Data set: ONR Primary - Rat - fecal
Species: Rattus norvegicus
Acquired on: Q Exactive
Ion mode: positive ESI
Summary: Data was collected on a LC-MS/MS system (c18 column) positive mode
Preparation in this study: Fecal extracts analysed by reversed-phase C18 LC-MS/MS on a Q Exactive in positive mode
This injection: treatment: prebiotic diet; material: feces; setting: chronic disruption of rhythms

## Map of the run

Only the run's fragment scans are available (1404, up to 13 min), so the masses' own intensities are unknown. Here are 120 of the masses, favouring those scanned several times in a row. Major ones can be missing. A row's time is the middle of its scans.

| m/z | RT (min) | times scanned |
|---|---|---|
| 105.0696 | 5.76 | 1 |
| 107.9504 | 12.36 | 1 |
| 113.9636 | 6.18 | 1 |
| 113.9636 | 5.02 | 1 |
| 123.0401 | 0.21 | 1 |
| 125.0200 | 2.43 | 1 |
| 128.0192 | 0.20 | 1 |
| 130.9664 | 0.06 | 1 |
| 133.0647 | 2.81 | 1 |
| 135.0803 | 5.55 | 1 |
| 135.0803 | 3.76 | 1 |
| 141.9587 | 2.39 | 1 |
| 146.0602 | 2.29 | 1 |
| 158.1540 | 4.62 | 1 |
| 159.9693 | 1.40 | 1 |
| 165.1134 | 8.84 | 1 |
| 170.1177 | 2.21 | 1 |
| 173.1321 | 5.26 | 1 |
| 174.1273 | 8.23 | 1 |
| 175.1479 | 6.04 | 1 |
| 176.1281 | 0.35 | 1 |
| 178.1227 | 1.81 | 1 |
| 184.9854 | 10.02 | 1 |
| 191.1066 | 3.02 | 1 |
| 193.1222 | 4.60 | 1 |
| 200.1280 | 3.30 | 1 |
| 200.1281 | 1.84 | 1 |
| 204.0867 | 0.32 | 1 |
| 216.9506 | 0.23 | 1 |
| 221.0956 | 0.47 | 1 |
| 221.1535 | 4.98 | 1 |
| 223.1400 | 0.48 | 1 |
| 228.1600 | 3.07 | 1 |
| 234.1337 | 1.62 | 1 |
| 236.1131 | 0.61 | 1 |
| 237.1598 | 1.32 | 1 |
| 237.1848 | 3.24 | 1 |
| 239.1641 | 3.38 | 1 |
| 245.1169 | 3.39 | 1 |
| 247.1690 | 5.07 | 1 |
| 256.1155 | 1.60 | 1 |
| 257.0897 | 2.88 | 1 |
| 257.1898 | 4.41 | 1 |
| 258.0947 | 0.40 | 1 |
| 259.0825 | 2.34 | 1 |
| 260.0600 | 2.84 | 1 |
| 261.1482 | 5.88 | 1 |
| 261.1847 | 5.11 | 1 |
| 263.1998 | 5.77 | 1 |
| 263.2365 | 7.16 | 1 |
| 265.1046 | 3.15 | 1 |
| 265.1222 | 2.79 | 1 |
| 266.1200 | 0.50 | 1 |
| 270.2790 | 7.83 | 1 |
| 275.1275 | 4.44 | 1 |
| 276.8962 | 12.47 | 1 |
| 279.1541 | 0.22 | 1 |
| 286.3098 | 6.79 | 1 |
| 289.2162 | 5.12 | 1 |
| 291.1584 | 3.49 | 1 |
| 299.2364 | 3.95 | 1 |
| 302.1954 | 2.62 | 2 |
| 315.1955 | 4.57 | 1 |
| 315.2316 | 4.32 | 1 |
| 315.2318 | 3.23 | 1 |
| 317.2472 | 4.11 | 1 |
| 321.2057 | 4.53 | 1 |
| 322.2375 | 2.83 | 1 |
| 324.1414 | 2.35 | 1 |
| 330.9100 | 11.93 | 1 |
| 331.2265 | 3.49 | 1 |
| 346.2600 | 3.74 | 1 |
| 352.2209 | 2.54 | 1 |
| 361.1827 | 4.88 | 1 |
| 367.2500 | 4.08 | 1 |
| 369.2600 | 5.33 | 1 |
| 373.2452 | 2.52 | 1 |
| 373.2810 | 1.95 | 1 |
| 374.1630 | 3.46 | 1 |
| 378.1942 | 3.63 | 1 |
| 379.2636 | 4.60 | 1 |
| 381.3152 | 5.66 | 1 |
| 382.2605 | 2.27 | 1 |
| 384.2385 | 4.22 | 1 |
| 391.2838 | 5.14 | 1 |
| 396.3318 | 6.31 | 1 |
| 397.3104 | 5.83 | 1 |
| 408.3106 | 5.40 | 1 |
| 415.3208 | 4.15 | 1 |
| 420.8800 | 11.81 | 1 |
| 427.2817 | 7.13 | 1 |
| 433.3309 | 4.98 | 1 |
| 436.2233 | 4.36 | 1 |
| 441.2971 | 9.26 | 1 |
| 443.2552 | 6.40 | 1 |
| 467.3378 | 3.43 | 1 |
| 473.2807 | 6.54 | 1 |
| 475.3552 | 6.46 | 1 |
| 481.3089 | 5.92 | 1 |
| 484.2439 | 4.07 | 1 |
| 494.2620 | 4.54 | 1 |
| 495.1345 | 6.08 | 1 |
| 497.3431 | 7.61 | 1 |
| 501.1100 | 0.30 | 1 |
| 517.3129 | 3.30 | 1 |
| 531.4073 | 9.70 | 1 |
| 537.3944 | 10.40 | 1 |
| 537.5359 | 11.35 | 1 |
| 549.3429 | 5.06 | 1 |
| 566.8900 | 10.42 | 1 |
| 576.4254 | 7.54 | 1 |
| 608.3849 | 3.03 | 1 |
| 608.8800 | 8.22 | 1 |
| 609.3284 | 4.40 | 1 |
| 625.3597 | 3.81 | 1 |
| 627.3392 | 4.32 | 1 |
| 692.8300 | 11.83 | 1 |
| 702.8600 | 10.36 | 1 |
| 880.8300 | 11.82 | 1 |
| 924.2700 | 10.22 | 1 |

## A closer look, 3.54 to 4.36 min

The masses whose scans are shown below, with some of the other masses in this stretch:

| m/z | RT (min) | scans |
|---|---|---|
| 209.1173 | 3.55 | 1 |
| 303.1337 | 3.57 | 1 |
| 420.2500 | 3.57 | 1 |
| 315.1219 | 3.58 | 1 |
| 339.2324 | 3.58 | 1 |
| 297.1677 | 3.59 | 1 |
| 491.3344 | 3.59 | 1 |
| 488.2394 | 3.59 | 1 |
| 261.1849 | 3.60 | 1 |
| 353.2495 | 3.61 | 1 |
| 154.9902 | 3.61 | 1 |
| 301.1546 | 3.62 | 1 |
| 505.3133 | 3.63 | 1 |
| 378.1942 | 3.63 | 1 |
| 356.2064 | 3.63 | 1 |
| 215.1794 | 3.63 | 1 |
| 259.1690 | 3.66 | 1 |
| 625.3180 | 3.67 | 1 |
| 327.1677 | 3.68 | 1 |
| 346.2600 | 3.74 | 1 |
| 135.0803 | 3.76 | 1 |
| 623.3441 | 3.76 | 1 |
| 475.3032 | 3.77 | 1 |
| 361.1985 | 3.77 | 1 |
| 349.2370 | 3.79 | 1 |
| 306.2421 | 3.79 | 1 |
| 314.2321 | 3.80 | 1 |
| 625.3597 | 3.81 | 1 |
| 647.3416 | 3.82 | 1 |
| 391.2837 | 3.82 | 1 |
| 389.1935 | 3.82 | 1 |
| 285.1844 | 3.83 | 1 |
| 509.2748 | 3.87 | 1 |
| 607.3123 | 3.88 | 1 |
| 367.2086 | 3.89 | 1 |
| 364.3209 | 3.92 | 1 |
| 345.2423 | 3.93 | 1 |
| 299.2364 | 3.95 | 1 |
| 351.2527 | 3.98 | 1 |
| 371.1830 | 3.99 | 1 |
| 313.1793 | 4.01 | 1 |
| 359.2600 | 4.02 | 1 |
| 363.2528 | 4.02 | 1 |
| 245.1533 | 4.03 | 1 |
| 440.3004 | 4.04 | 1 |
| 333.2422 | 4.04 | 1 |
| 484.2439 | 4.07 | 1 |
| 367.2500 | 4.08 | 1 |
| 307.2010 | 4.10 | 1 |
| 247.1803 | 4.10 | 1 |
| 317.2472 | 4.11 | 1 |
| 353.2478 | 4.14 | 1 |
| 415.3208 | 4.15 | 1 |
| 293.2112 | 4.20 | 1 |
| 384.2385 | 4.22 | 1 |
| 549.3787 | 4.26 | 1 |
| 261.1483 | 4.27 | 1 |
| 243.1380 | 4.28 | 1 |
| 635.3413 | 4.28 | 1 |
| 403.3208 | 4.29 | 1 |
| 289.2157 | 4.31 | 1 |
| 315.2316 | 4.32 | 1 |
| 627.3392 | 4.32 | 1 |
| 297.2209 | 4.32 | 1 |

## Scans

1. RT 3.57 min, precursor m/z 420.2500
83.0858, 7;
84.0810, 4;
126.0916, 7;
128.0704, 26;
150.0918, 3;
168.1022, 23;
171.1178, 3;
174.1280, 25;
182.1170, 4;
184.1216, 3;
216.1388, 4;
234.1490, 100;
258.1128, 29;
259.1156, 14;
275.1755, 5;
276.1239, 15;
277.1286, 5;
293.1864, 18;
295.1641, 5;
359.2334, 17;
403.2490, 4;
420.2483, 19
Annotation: Tentative composition C22H34N3O5+.
Annotated peaks:
  420.2483: precursor
  359.2334: C21H31N2O3+ loss of CH3NO2
  295.1641: C15H23N2O4+
  293.1864: C16H25N2O3+
  276.1239: C15H18NO4+
  275.1755: C16H23N2O2+
  258.1128: C15H16NO3+
  234.1490: C14H20NO2+
  216.1388: C14H18NO+
  174.1280: C12H16N+
  168.1022: C9H14NO2+
  128.0704: C6H10NO2+
  126.0916: C7H12NO+
  83.0858: C6H11+

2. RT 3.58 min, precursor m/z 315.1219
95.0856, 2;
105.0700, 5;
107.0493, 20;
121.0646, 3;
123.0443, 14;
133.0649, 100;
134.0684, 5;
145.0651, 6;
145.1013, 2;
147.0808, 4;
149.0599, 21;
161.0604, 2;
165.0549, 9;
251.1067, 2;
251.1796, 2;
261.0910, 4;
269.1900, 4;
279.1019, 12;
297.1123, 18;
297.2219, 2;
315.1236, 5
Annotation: C18H19O5+; most likely C18H18O5 as [M+H]+. No structure assigned. Class: Furanoid lignans.
Chance of each structure for C18H18O5 [M+H]+:
  5-Hydroxyenterolactone, O=C1OCC(Cc2cccc(O)c2)C1Cc1cc(O)cc(O)c1: 26%
  4'-Hydroxyenterolactone, O=C1OCC(Cc2ccc(O)c(O)c2)C1Cc1cccc(O)c1: 10%
  4-Hydroxyenterolactone, O=C1OCC(Cc2cccc(O)c2)C1Cc1ccc(O)c(O)c1: 8%
  6'-Hydroxyenterolactone, O=C1OCC(Cc2cc(O)ccc2O)C1Cc1cccc(O)c1: 4%
  6-Hydroxyenterolactone, O=C1OCC(Cc2cccc(O)c2)C1Cc1cc(O)ccc1O: 4%
  none of these: 48%
Annotated peaks:
  315.1236: precursor
  297.1123: C18H17O4+ loss of H2O
  279.1019: C18H15O3+ loss of 2 H2O
  165.0549: C9H9O3+
  149.0599: C9H9O2+
  145.0651: C10H9O+
  133.0649: C9H9O+
  123.0443: C7H7O2+
  107.0493: C7H7O+
  105.0700: C8H9+

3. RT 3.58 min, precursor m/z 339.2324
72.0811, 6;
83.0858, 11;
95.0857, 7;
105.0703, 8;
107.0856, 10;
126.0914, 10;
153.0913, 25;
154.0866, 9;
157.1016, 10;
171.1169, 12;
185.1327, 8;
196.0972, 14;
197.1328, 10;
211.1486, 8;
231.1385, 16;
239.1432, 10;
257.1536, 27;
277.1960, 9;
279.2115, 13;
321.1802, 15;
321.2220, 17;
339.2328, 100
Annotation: Tentative composition C23H31O2+. This scan alone may not settle the call.
Annotated peaks:
  339.2328: precursor
  321.2220: C23H29O+ loss of H2O
  279.2115: C21H27+ loss of C2H4O2
  277.1960: C21H25+ loss of C2H6O2
  257.1536: C17H21O2+ loss of C6H10
  239.1432: C17H19O+
  231.1385: C15H19O2+
  211.1486: C16H19+
  197.1328: C15H17+
  185.1327: C14H17+
  171.1169: C13H15+
  157.1016: C12H13+
  153.0913: C9H13O2+
  107.0856: C8H11+
  105.0703: C8H9+
  95.0857: C7H11+
  83.0858: C6H11+

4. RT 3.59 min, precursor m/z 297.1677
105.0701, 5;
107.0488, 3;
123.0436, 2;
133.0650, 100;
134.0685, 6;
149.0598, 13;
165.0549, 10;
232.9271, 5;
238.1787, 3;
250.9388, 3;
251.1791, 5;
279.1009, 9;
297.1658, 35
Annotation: Reads as inorganic or metal-containing ion. This scan alone may not settle the call.

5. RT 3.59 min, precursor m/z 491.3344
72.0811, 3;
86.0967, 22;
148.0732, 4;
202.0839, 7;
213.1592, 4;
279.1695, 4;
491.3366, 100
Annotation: Small ions: 86.0967 C5H12N+, 72.0811 C4H10N+.

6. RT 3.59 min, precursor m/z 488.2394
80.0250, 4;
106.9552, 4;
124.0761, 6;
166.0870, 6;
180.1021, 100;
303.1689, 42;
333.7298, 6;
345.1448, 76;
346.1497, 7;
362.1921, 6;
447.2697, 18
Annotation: Small ions: 166.0870 C9H12NO2+, 124.0761 C7H10NO+. Formula candidates: C23H39NO8P+, score 0.18.

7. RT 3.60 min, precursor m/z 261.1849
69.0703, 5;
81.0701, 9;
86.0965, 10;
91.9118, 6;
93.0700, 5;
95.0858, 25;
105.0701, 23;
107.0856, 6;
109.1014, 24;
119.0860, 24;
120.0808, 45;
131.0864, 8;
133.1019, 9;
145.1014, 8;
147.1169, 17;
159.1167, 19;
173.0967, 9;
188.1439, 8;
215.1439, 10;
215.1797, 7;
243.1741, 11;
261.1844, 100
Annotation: Precursor loses H2O to 243.1741, CH2O2 to 215.1797, C2H6O to 215.1439. Small ions: 159.1167 C12H15+, 147.1169 C11H15+, 145.1014 C11H13+, 133.1019 C10H13+, 131.0864 C10H11+, 119.0860 C9H11+, 109.1014 C8H13+, 107.0856 C8H11+, 105.0701 C8H9+, 95.0858 C7H11+, 93.0700 C7H9+, 86.0965 C5H12N+, 81.0701 C6H9+, 69.0703 C5H9+.

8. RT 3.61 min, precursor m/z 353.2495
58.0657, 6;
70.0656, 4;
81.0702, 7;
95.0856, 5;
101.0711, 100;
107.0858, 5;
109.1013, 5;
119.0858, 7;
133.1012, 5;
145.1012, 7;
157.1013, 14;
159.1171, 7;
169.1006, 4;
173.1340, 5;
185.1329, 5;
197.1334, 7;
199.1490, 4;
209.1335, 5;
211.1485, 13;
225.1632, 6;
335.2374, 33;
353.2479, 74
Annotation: Tentative composition C24H33O2+.

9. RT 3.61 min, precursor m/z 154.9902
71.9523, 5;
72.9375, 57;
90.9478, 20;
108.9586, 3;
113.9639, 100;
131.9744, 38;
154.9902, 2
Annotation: Reads as inorganic or metal-containing ion.

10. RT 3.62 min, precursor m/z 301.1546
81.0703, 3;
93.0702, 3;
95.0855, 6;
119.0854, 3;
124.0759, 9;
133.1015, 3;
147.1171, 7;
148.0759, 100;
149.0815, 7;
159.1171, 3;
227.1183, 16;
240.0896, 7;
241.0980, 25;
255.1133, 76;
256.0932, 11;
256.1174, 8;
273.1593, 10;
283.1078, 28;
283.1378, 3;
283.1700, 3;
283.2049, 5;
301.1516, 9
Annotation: Ion formula C17H21N2O3+; adduct and structure open. This scan alone may not settle the call.
Annotated peaks:
  301.1516: precursor
  273.1593: C16H21N2O2+ loss of CO
  255.1133: C15H15N2O2+ loss of C2H6O
  241.0980: C14H13N2O2+ loss of C3H8O
  227.1183: C14H15N2O+ loss of C3H6O2
  148.0759: C9H10NO+
  147.1171: C11H15+
  124.0759: C7H10NO+
  95.0855: C7H11+

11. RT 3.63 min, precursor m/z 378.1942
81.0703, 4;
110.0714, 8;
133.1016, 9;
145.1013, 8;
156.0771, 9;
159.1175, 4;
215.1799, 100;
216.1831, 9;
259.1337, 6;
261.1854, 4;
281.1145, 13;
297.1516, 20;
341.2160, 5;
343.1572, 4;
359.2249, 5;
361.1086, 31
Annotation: Small ions: 156.0771 C6H10N3O2+, 145.1013 C11H13+, 133.1016 C10H13+, 110.0714 C5H8N3+.

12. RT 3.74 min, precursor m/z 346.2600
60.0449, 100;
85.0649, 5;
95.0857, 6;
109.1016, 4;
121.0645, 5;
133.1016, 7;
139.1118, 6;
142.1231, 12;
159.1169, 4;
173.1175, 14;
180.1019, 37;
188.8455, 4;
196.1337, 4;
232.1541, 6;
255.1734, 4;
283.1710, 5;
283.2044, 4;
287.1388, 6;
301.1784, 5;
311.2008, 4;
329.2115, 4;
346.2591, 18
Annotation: Small ions: 173.1175 C9H17O3+, 142.1231 C8H16NO+, 139.1118 C9H15O+, 133.1016 C10H13+, 95.0857 C7H11+, 60.0449 C2H6NO+. Formula candidates: C18H36NO5+, score 0.32.

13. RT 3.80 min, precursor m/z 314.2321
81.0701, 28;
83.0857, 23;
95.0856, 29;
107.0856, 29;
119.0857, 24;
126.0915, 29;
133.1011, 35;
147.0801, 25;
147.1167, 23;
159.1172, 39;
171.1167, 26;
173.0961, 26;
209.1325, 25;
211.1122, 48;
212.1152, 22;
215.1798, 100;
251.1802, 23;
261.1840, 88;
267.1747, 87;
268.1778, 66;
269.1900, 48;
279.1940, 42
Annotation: Ion formula C17H32NO4+; adduct and structure open.
Annotated peaks:
  261.1840: C17H25O2+ loss of 2 H2O + NH3
  215.1798: C16H23+
  171.1167: C13H15+
  159.1172: C12H15+
  147.1167: C11H15+
  147.0801: C10H11O+
  133.1011: C10H13+
  119.0857: C9H11+
  107.0856: C8H11+
  95.0856: C7H11+
  83.0857: C6H11+
  81.0701: C6H9+

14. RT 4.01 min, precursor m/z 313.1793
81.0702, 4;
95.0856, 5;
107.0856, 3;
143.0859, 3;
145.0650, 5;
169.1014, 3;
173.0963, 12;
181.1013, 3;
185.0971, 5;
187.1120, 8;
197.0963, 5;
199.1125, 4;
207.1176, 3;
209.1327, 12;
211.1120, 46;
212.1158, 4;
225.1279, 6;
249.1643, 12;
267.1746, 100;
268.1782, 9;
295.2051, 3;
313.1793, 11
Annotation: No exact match. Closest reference: 7-hydroxy-1,4a-dimethyl-9-oxo-7-propan-2-yl-2,3,4,4b,5,6,10,10a-octahydrophenanthrene-1-carboxylic acid, CC(C)C1(O)C=C2C(=O)CC3C(C)(C(=O)O)CCCC3(C)C2CC1 ([M+H-H2O]+ 317.2111), shifted by -4.0313 (-H4). Ion formula C20H25O3+. The link is tentative.
Annotated peaks:
  313.1793: precursor
  267.1746: C19H23O+ loss of CH2O2
  249.1643: C19H21+ loss of CH2O2 + H2O
  225.1279: C16H17O+ loss of C4H8O2
  211.1120: C15H15O+
  209.1327: C16H17+
  207.1176: C16H15+
  197.0963: C14H13O+
  185.0971: C13H13O+
  169.1014: C13H13+
  145.0650: C10H9O+
  143.0859: C11H11+
  107.0856: C8H11+
  95.0856: C7H11+
  81.0702: C6H9+

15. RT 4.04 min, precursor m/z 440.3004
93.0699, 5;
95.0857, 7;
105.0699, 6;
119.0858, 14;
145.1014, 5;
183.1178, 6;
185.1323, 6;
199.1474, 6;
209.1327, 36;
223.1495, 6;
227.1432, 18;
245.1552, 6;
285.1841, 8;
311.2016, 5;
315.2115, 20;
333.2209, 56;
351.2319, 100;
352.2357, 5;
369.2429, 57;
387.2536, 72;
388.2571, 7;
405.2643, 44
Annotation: C24H42NO6+; most likely C24H38O6 as [M+NH4]+. No structure assigned. Class: Steroids and steroid derivatives.
Chance of each structure for C24H38O6 [M+NH4]+:
  CC(CCC(=O)O)C1CCC2C3C(=O)C(O)C4CC(O)CCC4(C)C3CC(O)C12C: 15%
  CC(CCC(=O)O)C1CCC2C3C(O)CC4CC(=O)C(O)CC4(C)C3CC(O)C12C: 3%
  none of these: 82%
Annotated peaks:
  405.2643: C24H37O5+ loss of H2O + NH3
  387.2536: C24H35O4+ loss of 2 H2O + NH3
  369.2429: C24H33O3+
  351.2319: C24H31O2+
  311.2016: C21H27O2+
  227.1432: C16H19O+
  209.1327: C16H17+
  199.1474: C15H19+
  185.1323: C14H17+
  183.1178: C14H15+
  145.1014: C11H13+
  119.0858: C9H11+
  105.0699: C8H9+
  95.0857: C7H11+
  93.0699: C7H9+

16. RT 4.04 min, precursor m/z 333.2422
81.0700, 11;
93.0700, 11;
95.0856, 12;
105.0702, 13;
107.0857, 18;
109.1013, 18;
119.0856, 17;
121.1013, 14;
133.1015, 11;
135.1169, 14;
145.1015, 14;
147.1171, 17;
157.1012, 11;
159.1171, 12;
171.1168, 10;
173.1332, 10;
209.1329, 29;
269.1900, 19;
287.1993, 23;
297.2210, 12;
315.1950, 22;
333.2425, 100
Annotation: Ion formula C21H33O3+; adduct and structure open. Class: Steroids and steroid derivatives.
Annotated peaks:
  333.2425: precursor
  297.2210: C21H29O+ loss of 2 H2O
  269.1900: C19H25O+
  173.1332: C13H17+
  171.1168: C13H15+
  159.1171: C12H15+
  157.1012: C12H13+
  147.1171: C11H15+
  145.1015: C11H13+
  135.1169: C10H15+
  133.1015: C10H13+
  121.1013: C9H13+
  119.0856: C9H11+
  109.1013: C8H13+
  107.0857: C8H11+
  105.0702: C8H9+
  95.0856: C7H11+
  93.0700: C7H9+
  81.0700: C6H9+

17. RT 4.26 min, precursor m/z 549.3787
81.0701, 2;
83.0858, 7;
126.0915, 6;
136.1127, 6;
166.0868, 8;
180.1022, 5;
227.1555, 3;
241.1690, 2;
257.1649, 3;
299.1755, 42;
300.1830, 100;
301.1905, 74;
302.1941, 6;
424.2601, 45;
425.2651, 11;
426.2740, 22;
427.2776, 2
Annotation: Small ions: 166.0868 C9H12NO2+, 136.1127 C9H14N+, 126.0915 C7H12NO+, 83.0858 C6H11+.

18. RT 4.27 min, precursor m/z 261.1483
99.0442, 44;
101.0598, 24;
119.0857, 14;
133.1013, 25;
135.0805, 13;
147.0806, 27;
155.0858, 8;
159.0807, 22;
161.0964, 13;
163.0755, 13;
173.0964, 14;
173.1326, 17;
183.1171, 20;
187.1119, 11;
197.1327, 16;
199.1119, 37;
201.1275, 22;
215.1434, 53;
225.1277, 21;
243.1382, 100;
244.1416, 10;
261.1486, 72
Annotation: C16H21O3+; most likely C16H20O3 as [M+H]+. No structure assigned.
Chance of each structure:
  CC(O)C=CC1C=CC(=O)C1=CCCCCCC(=O)O as [M+H-H2O]+: 5%
  CC=CCC1C=CC(=O)C1=CCC1CCCC(=O)O1 as [M+H]+: 5%
  none of these: 90%
Annotated peaks:
  261.1486: precursor
  243.1382: C16H19O2+ loss of H2O
  225.1277: C16H17O+ loss of 2 H2O
  215.1434: C15H19O+ loss of CH2O2
  201.1275: C14H17O+ loss of C2H4O2
  199.1119: C14H15O+ loss of C2H6O2
  197.1327: C15H17+ loss of CH2O2 + H2O
  187.1119: C13H15O+ loss of C3H6O2
  183.1171: C14H15+ loss of C2H6O3
  173.1326: C13H17+ loss of C3H4O3
  173.0964: C12H13O+ loss of C4H8O2
  163.0755: C10H11O2+ loss of C6H10O
  161.0964: C11H13O+
  159.0807: C11H11O+
  155.0858: C12H11+
  147.0806: C10H11O+
  135.0805: C9H11O+
  133.1013: C10H13+
  119.0857: C9H11+
  101.0598: C5H9O2+
  99.0442: C5H7O2+

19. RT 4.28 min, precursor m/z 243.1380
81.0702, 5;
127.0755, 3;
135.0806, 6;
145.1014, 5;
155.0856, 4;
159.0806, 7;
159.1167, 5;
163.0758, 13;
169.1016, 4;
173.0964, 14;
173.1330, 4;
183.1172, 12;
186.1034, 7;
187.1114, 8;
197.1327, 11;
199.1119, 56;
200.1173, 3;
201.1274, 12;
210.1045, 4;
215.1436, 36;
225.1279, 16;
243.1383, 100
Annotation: Elutes with scan 18, and the two masses fit one molecule, C16H20O3, as [M+H]+ there and [M+H-H2O]+ here. So this ion is probably C16H19O2+.
Annotated peaks:
  243.1383: precursor
  225.1279: C16H17O+ loss of H2O
  215.1436: C15H19O+ loss of CO
  201.1274: C14H17O+ loss of C2H2O
  199.1119: C14H15O+ loss of C2H4O
  197.1327: C15H17+ loss of CH2O2
  187.1114: C13H15O+ loss of C3H4O
  186.1034: C13H14O+•
  183.1172: C14H15+ loss of C2H4O2
  173.1330: C13H17+ loss of C3H2O2
  173.0964: C12H13O+ loss of C4H6O
  169.1016: C13H13+ loss of C3H6O2
  163.0758: C10H11O2+ loss of C6H8
  159.1167: C12H15+ loss of C4H4O2
  159.0806: C11H11O+ loss of C5H8O
  155.0856: C12H11+ loss of C4H8O2
  145.1014: C11H13+ loss of C5H6O2
  135.0806: C9H11O+
  127.0755: C7H11O2+
  81.0702: C6H9+

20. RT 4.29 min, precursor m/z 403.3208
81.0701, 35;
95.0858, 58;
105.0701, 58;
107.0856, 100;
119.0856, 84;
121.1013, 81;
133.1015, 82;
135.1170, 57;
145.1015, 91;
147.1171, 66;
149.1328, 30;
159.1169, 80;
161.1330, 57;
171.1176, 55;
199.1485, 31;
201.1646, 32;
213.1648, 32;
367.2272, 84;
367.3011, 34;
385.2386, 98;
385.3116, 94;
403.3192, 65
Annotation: Ion formula C26H43O3+; adduct and structure open. Class: Steroids and steroid derivatives.
Annotated peaks:
  403.3192: precursor
  385.3116: C26H41O2+ loss of H2O
  367.3011: C26H39O+ loss of 2 H2O
  213.1648: C16H21+
  201.1646: C15H21+
  199.1485: C15H19+
  171.1176: C13H15+
  161.1330: C12H17+
  159.1169: C12H15+
  149.1328: C11H17+
  147.1171: C11H15+
  145.1015: C11H13+
  135.1170: C10H15+
  133.1015: C10H13+
  121.1013: C9H13+
  119.0856: C9H11+
  107.0856: C8H11+
  105.0701: C8H9+
  95.0858: C7H11+
  81.0701: C6H9+

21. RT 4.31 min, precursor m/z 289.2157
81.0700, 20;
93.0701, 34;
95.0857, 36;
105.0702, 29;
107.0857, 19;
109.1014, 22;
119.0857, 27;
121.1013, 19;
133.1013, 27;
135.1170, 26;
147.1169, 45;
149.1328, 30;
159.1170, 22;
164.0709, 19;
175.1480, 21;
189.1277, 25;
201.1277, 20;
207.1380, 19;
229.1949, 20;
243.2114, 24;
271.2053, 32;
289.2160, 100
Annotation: Ion formula C19H29O2+; adduct and structure open.
Chance of each structure:
  Oxandrolone, CC12COC(=O)CC1CCC1C2CCC2(C)C1CCC2(C)O as [M+H-H2O]+: 11%
  CC1CCC2C3CCC4CC(=O)OC(O)C4(C)C3CCC12C as [M+H-H2O]+: 6%
  CC12CCC(=O)OC1CCC1C2CCC2(C)C1CCC2(C)O as [M+H-H2O]+: 3%
  CC12CC(=O)C3C(CCC4CCCCC43C)C1CCC2=O as [M+H]+: 3%
  none of these: 77%
Annotated peaks:
  289.2160: precursor
  271.2053: C19H27O+ loss of H2O
  243.2114: C18H27+ loss of CH2O2
  229.1949: C17H25+ loss of C2H4O2
  207.1380: C13H19O2+ loss of C6H10
  201.1277: C14H17O+ loss of C5H12O
  189.1277: C13H17O+
  175.1480: C13H19+
  159.1170: C12H15+
  149.1328: C11H17+
  147.1169: C11H15+
  135.1170: C10H15+
  133.1013: C10H13+
  121.1013: C9H13+
  119.0857: C9H11+
  109.1014: C8H13+
  107.0857: C8H11+
  105.0702: C8H9+
  95.0857: C7H11+
  93.0701: C7H9+
  81.0700: C6H9+

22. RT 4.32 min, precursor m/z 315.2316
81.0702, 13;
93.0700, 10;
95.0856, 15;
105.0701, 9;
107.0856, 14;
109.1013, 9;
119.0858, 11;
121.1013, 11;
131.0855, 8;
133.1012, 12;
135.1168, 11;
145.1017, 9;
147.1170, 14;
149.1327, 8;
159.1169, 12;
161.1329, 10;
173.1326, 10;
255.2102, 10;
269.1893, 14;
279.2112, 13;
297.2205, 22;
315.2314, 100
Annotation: Tentatively Alfaxalone, CC(=O)C1CCC2C3CCC4CC(O)CCC4(C)C3C(=O)CC12C (C21H32O3, [M+H-H2O]+).
Chance of each structure:
  Alfaxalone, CC(=O)C1CCC2C3CCC4CC(O)CCC4(C)C3C(=O)CC12C as [M+H-H2O]+: 51%
  16-Dehydropregnenolone, CC(=O)C1=CCC2C3CC=C4CC(O)CCC4(C)C3CCC12C as [M+H]+: 10%
  CC(=O)C1=CC(O)C2C3CCC4CC(O)CCC4(C)C3CCC12C as [M+H-H2O]+: 9%
  CC(=O)C12OC1CC1C3CCC4CC(O)CCC4(C)C3CCC12C as [M+H-H2O]+: 7%
  none of these: 23%
Annotated peaks:
  315.2314: precursor
  297.2205: C21H29O+ loss of H2O
  279.2112: C21H27+ loss of 2 H2O
  269.1893: C19H25O+ loss of C2H6O
  255.2102: C19H27+ loss of C2H4O2
  173.1326: C13H17+
  161.1329: C12H17+
  159.1169: C12H15+
  149.1327: C11H17+
  147.1170: C11H15+
  145.1017: C11H13+
  135.1168: C10H15+
  133.1012: C10H13+
  131.0855: C10H11+
  121.1013: C9H13+
  119.0858: C9H11+
  109.1013: C8H13+
  107.0856: C8H11+
  105.0701: C8H9+
  95.0856: C7H11+
  93.0700: C7H9+
  81.0702: C6H9+

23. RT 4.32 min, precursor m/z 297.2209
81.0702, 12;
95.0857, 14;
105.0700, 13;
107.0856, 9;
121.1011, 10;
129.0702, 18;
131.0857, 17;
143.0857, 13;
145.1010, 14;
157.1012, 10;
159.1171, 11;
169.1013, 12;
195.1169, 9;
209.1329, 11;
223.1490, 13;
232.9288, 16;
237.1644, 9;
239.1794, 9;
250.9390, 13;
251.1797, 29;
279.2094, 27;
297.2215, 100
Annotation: Appears at about the same time as scan 22, and the two masses fit one molecule, C21H32O3, as [M+H-H2O]+ there and [M+H-2H2O]+ here. The ion is then C21H29O+.
Chance of each structure for C21H30O2 [M+H-H2O]+:
  16-Dehydropregnenolone, CC(=O)C1=CCC2C3CC=C4CC(O)CCC4(C)C3CCC12C: 15%
  3alpha-Ethynyl-3-hydroxy-5alpha-androstan-17-one, C#CC1(O)CCC2(C)C(CCC3C4CCC(=O)C4(C)CCC32)C1: 6%
  17-alpha-Pregn-5-en-20-yne-3-beta,17-beta-diol, C#CC1(O)CCC2C3CC=C4CC(O)CCC4(C)C3CCC21C: 5%
  C#CCC12CCC3C(CCC4CC(O)CCC43C)C1CCC2=O: 5%
  CC12CCC3C(CC=C4CC(O)CCC43C)C1CCC2=CC=O: 4%
  none of these: 65%
Annotated peaks:
  297.2215: precursor
  251.1797: C19H23+ loss of C2H6O
  239.1794: C18H23+ loss of C3H6O
  237.1644: C18H21+ loss of C3H8O
  223.1490: C17H19+ loss of C4H10O
  209.1329: C16H17+ loss of C5H12O
  195.1169: C15H15+
  169.1013: C13H13+
  159.1171: C12H15+
  157.1012: C12H13+
  145.1010: C11H13+
  143.0857: C11H11+
  131.0857: C10H11+
  129.0702: C10H9+
  121.1011: C9H13+
  107.0856: C8H11+
  105.0700: C8H9+
  95.0857: C7H11+
  81.0702: C6H9+

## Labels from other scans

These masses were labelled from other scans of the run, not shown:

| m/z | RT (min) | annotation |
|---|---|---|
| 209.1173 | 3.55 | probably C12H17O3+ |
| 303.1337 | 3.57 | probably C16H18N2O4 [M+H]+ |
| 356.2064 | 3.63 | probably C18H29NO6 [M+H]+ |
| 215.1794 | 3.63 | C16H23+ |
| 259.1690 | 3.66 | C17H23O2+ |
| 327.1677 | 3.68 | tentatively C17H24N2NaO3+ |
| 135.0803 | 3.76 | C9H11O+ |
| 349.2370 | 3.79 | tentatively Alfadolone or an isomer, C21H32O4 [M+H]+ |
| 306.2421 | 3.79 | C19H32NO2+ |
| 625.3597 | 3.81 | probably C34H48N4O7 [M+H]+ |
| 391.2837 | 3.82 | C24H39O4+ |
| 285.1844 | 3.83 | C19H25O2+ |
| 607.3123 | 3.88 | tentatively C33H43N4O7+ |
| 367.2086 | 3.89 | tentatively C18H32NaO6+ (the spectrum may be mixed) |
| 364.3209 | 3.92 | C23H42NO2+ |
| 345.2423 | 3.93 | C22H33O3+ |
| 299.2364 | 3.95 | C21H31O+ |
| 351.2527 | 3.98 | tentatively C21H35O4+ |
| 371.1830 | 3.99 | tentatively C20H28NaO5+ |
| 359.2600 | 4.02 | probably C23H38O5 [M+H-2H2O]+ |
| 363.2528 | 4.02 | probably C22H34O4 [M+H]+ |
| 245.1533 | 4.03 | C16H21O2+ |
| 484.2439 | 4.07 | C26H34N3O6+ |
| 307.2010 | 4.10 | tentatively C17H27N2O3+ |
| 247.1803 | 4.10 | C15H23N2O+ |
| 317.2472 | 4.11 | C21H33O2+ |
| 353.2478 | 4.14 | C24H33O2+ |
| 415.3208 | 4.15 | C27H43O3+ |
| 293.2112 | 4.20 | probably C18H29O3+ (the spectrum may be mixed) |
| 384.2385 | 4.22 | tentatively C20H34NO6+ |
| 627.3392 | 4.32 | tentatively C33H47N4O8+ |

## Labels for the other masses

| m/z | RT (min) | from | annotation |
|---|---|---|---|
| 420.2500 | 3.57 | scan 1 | tentatively C22H34N3O5+ |
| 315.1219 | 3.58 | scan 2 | probably C18H18O5 [M+H]+ |
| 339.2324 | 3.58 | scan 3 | tentatively C23H31O2+ |
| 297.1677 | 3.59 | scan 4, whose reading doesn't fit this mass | no label |
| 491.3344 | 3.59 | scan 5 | no label |
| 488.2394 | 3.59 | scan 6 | no label |
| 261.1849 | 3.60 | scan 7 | no label |
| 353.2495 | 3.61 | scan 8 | tentatively C24H33O2+ |
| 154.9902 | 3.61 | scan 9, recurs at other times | probably an inorganic or metal-containing ion (perhaps background, or a peak's tail) |
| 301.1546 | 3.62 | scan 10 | probably C17H21N2O3+ |
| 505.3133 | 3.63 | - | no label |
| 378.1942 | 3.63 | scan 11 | no label |
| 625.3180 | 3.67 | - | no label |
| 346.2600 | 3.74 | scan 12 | no label |
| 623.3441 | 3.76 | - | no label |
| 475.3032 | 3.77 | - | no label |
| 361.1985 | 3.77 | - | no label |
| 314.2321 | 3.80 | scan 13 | C17H32NO4+ |
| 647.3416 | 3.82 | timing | probably [M+Na]+ of the molecule that gives 625.3597 (C34H48N4O7) |
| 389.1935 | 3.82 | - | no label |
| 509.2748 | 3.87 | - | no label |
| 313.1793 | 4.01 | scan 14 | C20H25O3+ |
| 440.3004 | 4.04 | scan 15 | probably C24H38O6 [M+NH4]+ |
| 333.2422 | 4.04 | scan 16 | C21H33O3+ |
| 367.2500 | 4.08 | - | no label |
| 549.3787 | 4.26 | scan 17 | no label |
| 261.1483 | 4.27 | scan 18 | probably C16H20O3 [M+H]+ |
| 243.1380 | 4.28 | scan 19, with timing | probably [M+H-H2O]+ of the molecule that gives 261.1483 (C16H20O3) |
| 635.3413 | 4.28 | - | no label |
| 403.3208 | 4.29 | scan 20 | C26H43O3+ |
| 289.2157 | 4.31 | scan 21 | C19H29O2+ |
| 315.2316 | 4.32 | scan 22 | tentatively Alfaxalone, C21H32O3 [M+H-H2O]+ |
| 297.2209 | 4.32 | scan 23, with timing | probably [M+H-2H2O]+ of the molecule that gives 315.2316 (tentatively Alfaxalone) |

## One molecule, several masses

- At 3.81 min, 2 masses probably come from one molecule, C34H48N4O7: 625.3597 [M+H]+ and 647.3416 [M+Na]+.
- At 4.27 min, 2 masses probably come from one molecule, C16H20O3: 261.1483 [M+H]+ and 243.1380 [M+H-H2O]+.
- At 4.32 min, 2 masses probably come from one molecule, tentatively Alfaxalone (C21H32O3): 315.2316 [M+H-H2O]+ and 297.2209 [M+H-2H2O]+.